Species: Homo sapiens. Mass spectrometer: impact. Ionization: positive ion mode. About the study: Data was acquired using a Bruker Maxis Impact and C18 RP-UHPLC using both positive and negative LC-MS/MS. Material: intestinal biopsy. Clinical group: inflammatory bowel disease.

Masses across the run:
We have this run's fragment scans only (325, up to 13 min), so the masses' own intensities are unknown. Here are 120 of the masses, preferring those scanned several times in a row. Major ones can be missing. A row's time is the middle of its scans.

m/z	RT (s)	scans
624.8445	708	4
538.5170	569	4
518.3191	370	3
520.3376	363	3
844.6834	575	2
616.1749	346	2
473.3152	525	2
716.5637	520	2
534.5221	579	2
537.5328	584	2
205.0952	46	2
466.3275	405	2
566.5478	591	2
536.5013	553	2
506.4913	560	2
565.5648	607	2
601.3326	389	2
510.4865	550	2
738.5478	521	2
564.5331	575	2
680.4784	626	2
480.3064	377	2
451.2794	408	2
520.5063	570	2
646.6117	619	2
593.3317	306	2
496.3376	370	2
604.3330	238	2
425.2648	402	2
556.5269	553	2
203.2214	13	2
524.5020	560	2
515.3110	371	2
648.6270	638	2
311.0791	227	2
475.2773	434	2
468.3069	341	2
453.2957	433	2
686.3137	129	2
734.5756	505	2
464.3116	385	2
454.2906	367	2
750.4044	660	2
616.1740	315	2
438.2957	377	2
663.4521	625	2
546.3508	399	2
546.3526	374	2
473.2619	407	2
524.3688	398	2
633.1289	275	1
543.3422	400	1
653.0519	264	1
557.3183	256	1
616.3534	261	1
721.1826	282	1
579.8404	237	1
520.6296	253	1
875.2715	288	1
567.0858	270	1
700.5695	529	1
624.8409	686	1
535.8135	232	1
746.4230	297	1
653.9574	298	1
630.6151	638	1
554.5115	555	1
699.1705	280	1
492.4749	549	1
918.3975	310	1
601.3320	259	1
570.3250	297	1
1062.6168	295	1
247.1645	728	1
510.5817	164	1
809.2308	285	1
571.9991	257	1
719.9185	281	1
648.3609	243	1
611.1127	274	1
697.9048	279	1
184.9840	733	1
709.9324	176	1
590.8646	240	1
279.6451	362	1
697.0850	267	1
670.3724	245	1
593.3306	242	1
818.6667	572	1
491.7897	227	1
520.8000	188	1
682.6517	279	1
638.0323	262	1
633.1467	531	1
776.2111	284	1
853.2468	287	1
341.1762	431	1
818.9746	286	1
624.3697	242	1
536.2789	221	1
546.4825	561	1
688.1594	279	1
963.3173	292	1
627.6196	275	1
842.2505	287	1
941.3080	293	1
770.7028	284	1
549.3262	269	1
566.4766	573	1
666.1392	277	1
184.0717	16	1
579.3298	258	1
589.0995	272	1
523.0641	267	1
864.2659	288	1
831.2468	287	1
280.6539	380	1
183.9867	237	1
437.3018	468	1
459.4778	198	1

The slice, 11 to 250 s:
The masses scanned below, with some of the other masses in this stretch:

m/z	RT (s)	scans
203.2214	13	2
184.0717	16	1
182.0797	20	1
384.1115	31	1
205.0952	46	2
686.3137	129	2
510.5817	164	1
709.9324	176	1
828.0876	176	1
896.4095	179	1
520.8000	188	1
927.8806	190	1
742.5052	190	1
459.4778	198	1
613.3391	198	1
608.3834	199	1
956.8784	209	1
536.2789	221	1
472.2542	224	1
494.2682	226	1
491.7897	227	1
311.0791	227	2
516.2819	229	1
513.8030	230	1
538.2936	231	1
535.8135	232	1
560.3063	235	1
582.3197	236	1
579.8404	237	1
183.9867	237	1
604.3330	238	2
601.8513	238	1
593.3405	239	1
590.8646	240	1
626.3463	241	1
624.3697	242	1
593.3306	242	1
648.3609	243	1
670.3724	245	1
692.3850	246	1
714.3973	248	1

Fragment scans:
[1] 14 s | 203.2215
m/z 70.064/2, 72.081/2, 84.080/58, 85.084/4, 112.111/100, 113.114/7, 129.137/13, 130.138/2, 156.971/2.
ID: Likely Spermine, NCCCNCCCCNCCCN (C10H26N4, [M+H]+). Some main peaks are unassigned, so the spectrum may be mixed.

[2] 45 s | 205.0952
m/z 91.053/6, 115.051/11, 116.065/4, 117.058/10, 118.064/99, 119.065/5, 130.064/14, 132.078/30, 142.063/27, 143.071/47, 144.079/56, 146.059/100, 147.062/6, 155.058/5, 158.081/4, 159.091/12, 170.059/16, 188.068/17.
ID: [M+H]+, C11H12N2O2, NC(Cc1c[nH]c2ccccc12)C(=O)O, Tryptophan [level 2] A positional isomer or stereoisomer could give the same spectrum. Compound class: Indoles and derivatives.
Peak assignments:
- 170.059 C11H8NO+ loss of H2O + NH3
- 159.091 C10H11N2+ tryptophan immonium
- 146.059 C9H8NO+ loss of C2H5NO
- 144.079 C10H10N+ loss of CH3NO2
- 143.071 C10H9N+•
- 130.064 C9H8N+ indolylmethyl (quinolinium)
- 118.064 C8H8N+ loss of C3H5NO2
- 91.053 C7H7+

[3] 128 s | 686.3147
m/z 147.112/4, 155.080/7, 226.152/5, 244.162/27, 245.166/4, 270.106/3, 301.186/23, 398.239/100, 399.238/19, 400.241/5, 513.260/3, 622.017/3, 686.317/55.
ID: Ion C29H48N7O10S+, likely [M+H]+ of C29H47N7O10S; structure open. Likely class: Polypeptides.
Possible structures for C29H47N7O10S [M+H]+ (probability):
- CSCCC(NC(C)=O)C(=O)NC(CC(=O)O)C(=O)N1CCCC1C(=O)NCC(=O)N1CCCC1C(=O)NC(CCCCN)C(=O)O (in silico) (0.21)
- other (0.79)
Peak assignments:
- 686.317 precursor
- 398.239 C15H36N5O5S+
- 301.186 C13H25N4O4+
- 155.080 C7H11N2O2+
- 147.112 C6H15N2O2+

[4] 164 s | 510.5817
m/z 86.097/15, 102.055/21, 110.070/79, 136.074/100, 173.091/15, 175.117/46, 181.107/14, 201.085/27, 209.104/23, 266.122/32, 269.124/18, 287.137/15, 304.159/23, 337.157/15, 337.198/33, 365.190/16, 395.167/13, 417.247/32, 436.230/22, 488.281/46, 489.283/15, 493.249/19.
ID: Low-mass fragments fit 173.091 C7H13N2O3+, 110.070 C5H8N3+, 102.055 C4H8NO2+.

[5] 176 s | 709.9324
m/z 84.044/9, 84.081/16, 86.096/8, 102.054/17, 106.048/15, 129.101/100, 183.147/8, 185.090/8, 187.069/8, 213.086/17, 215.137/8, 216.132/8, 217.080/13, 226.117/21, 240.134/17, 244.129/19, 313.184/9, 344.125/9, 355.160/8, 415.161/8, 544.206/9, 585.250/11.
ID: Low-mass fragments fit 102.054 C4H8NO2+, 86.096 C5H12N+, 84.081 C5H10N+, 84.044 C4H6NO+.

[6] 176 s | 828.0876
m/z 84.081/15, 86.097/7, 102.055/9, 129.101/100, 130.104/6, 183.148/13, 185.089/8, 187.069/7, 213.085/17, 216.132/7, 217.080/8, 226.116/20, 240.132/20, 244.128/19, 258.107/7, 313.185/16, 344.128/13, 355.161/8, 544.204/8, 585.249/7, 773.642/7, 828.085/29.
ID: Low-mass fragments fit 129.101 C6H13N2O+, 102.055 C4H8NO2+, 84.081 C5H10N+.

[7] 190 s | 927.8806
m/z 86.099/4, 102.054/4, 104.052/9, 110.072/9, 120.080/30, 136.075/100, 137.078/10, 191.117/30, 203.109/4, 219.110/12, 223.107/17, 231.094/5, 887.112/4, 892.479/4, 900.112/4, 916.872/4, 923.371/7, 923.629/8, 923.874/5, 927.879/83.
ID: Low-mass fragments fit 136.075 C8H10NO+, 120.080 C8H10N+.

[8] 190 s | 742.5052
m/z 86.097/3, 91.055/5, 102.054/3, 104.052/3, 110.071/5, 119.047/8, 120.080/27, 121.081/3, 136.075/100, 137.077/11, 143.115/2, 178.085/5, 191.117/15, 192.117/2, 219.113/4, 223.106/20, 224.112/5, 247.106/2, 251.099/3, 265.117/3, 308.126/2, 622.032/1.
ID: Low-mass fragments fit 136.075 C8H10NO+, 120.080 C8H10N+, 110.071 C5H8N3+.

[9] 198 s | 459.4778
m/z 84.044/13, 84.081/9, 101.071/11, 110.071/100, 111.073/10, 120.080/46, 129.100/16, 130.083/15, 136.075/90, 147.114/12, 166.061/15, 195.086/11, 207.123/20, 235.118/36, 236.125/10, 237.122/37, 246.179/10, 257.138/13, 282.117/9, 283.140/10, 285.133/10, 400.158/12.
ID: Low-mass fragments fit 136.075 C8H10NO+, 120.080 C8H10N+, 110.071 C5H8N3+, 84.081 C5H10N+, 84.044 C4H6NO+.

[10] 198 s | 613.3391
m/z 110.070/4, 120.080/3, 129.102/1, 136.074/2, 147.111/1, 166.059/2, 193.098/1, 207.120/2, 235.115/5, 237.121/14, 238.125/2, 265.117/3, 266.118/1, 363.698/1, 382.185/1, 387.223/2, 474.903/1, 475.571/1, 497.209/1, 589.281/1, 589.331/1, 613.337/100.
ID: Low-mass fragments fit 147.111 C6H15N2O2+, 120.080 C8H10N+.

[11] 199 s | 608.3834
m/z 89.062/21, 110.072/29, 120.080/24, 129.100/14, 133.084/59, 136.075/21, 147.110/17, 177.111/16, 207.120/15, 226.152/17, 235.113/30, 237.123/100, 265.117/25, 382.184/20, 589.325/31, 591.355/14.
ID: Best ion formula, uncertain: C26H58NO14+.

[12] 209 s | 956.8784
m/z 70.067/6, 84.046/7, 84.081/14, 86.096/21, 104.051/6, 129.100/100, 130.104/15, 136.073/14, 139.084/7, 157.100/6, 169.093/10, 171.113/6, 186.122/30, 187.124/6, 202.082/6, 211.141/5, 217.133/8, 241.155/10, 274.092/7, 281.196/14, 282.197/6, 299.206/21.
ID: Low-mass fragments fit 157.100 C12H13+, 86.096 C5H12N+, 84.081 C5H10N+.

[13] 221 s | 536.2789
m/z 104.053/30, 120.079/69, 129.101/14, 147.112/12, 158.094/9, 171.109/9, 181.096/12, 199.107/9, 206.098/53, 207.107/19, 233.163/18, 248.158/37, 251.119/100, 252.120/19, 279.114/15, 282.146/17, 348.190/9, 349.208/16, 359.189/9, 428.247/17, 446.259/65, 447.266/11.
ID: Low-mass fragments fit 147.112 C6H15N2O2+, 129.101 C6H13N2O+, 120.079 C8H10N+.

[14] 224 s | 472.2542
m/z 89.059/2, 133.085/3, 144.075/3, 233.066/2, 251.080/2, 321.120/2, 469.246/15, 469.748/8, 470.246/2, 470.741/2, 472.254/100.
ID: Low-mass fragments fit 144.075 C5H10N3O2+, 89.059 C4H9O2+.

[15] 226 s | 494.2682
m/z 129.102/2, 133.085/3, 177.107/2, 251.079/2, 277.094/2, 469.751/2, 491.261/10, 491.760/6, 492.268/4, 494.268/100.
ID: Low-mass fragments fit 129.102 C6H13N2O+.

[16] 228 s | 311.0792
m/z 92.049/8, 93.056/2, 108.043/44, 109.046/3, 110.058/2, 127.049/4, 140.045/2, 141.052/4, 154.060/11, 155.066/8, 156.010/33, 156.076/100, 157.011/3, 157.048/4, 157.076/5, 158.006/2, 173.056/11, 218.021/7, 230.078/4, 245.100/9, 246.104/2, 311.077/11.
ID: Likely Sulfadimethoxine, COc1cc(NS(=O)(=O)c2ccc(N)cc2)nc(OC)n1 (C12H14N4O4S, [M+H]+). Likely class: Benzene and substituted derivatives.
Possible structures for C12H14N4O4S [M+H]+ (probability):
- Sulfadimethoxine, COc1cc(NS(=O)(=O)c2ccc(N)cc2)nc(OC)n1 (0.79)
- sulphamoprine, COc1cc(OC)nc(NS(=O)(=O)c2ccc(N)cc2)n1 (0.09)
- Sulfadoxine, COc1ncnc(NS(=O)(=O)c2ccc(N)cc2)c1OC (0.05)
- other (0.07)
Peak assignments:
- 311.077 precursor
- 218.021 C6H8N3O4S+ loss of C6H7N
- 156.076 C6H10N3O2+
- 156.010 C6H6NO2S+
- 154.060 C6H8N3O2+
- 127.049 C5H7N2O2+
- 108.043 C6H6NO+
- 92.049 C6H6N+

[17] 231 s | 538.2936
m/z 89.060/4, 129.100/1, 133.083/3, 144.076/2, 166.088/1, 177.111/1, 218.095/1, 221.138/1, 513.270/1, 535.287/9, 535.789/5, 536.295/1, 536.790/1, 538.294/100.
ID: Low-mass fragments fit 144.076 C5H10N3O2+, 89.060 C4H9O2+.

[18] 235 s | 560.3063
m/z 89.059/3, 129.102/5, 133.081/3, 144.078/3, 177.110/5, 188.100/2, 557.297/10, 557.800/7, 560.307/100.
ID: Low-mass fragments fit 129.102 C6H13N2O+, 89.059 C4H9O2+.

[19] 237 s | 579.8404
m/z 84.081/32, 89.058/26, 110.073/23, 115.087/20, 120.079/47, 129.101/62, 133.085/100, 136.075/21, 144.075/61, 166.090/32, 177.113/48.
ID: Low-mass fragments fit 144.075 C5H10N3O2+, 136.075 C8H10NO+.

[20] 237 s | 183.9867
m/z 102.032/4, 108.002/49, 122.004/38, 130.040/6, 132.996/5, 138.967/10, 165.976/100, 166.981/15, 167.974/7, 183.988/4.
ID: Tentatively 2-hydroxysulfanyl-1,3-benzothiazole, OSc1nc2ccccc2s1 (C7H5NOS2, [M+H]+).
Possible structures for C7H5NOS2 [M+H]+ (probability):
- 2-hydroxysulfanyl-1,3-benzothiazole, OSc1nc2ccccc2s1 (0.60)
- other (0.40)
Peak assignments:
- 183.988 precursor
- 165.976 C7H4NS2+ loss of H2O
- 122.004 C6H4NS+ loss of CH2OS
- 108.002 C6H4S+•

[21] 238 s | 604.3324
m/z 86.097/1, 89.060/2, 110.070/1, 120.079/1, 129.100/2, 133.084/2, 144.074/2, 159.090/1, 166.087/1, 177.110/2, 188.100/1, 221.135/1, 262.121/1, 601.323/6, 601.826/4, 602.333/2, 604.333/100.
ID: Low-mass fragments fit 159.090 C10H11N2+, 110.070 C5H8N3+, 89.060 C4H9O2+.

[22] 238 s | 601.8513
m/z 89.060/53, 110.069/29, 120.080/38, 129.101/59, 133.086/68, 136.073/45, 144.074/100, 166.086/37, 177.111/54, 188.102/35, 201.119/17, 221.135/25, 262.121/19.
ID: Low-mass fragments fit 129.101 C6H13N2O+, 120.080 C8H10N+, 89.060 C4H9O2+.

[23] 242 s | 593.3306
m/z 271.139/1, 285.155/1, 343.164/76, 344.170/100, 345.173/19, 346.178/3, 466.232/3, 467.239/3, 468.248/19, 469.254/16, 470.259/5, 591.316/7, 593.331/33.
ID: Ion C33H45N4O6+, likely [M+H]+ of C33H44N4O6; structure open. Likely class: Tetrapyrroles and derivatives.
Possible structures for C33H44N4O6 [M+H]+ (probability):
- CCC1=C(C)C(Cc2[nH]c(C=C3N=C(CC4NC(=O)C(C)C4CC)C(C)=C3CCC(=O)O)c(CCC(=O)O)c2C)NC1=O (in silico) (0.16)
- other (0.84)
Peak assignments:
- 593.331 precursor
- 468.248 C31H34NO3+
- 344.170 C19H24N2O4+•
- 343.164 C19H23N2O4+

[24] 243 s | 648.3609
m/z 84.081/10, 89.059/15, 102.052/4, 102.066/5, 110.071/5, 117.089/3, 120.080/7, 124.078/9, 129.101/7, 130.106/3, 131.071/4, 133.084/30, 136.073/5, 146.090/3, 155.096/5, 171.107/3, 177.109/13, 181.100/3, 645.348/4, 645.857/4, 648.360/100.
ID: Low-mass fragments fit 120.080 C8H10N+, 89.059 C4H9O2+, 84.081 C5H10N+.

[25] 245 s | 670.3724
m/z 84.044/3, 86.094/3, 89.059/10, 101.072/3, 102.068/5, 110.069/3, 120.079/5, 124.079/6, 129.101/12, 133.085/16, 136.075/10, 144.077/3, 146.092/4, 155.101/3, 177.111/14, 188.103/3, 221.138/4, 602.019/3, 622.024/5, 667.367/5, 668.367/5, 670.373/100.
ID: Low-mass fragments fit 136.075 C8H10NO+, 120.079 C8H10N+, 89.059 C4H9O2+, 84.044 C4H6NO+.

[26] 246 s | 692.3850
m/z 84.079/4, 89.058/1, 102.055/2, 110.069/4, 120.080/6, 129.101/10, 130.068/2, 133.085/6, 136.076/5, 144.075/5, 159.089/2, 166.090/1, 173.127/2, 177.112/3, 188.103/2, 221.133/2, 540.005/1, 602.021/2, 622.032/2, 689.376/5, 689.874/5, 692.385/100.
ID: Low-mass fragments fit 173.127 C8H17N2O2+, 144.075 C5H10N3O2+, 129.101 C6H13N2O+, 120.080 C8H10N+, 102.055 C4H8NO2+, 89.058 C4H9O2+.

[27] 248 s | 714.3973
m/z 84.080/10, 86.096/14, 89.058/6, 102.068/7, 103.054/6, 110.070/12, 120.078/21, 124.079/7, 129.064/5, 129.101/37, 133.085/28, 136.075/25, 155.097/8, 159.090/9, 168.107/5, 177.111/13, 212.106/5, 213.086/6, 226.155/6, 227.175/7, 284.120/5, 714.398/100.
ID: Low-mass fragments fit 159.090 C10H11N2+, 136.075 C8H10NO+, 110.070 C5H8N3+, 89.058 C4H9O2+, 86.096 C5H12N+, 84.080 C5H10N+.

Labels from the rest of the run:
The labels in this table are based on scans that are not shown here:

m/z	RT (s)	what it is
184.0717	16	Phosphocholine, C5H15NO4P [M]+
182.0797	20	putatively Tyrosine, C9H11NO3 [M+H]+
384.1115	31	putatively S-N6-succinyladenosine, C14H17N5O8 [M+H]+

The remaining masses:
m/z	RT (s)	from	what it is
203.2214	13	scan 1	likely Spermine, C10H26N4 [M+H]+ (the spectrum may be mixed)
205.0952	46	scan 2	putatively Tryptophan, C11H12N2O2 [M+H]+
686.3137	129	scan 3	probably C29H47N7O10S [M+H]+
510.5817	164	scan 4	unknown
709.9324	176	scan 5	unknown
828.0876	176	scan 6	unknown
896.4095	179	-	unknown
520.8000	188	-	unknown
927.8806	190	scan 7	unknown
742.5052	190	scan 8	unknown
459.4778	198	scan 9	unknown
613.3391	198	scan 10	unknown
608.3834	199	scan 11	tentatively C26H58NO14+
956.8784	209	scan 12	unknown
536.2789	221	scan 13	unknown
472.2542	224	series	likely an ethoxylated polymer, in a series 44.026 Da apart in neutral mass
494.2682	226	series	likely an ethoxylated polymer, in a series 44.026 Da apart in neutral mass
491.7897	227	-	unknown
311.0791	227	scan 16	likely Sulfadimethoxine, C12H14N4O4S [M+H]+, often an added standard
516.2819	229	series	likely an ethoxylated polymer, in a series 44.026 Da apart in neutral mass
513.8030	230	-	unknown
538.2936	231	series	likely an ethoxylated polymer, in a series 44.026 Da apart in neutral mass
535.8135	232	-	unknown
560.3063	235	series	likely an ethoxylated polymer, in a series 44.026 Da apart in neutral mass
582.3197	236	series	likely an ethoxylated polymer, in a series 44.026 Da apart in neutral mass
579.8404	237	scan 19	unknown
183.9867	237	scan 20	tentatively 2-hydroxysulfanyl-1,3-benzothiazole, C7H5NOS2 [M+H]+, usually a lab contaminant
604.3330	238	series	likely an ethoxylated polymer, in a series 44.026 Da apart in neutral mass
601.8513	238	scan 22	unknown
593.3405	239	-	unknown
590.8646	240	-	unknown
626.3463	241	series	likely an ethoxylated polymer, in a series 44.026 Da apart in neutral mass
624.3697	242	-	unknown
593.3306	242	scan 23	probably C33H44N4O6 [M+H]+
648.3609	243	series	likely an ethoxylated polymer, in a series 44.026 Da apart in neutral mass
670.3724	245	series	likely an ethoxylated polymer, in a series 44.026 Da apart in neutral mass
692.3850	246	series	likely an ethoxylated polymer, in a series 44.026 Da apart in neutral mass
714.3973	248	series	likely an ethoxylated polymer, in a series 44.026 Da apart in neutral mass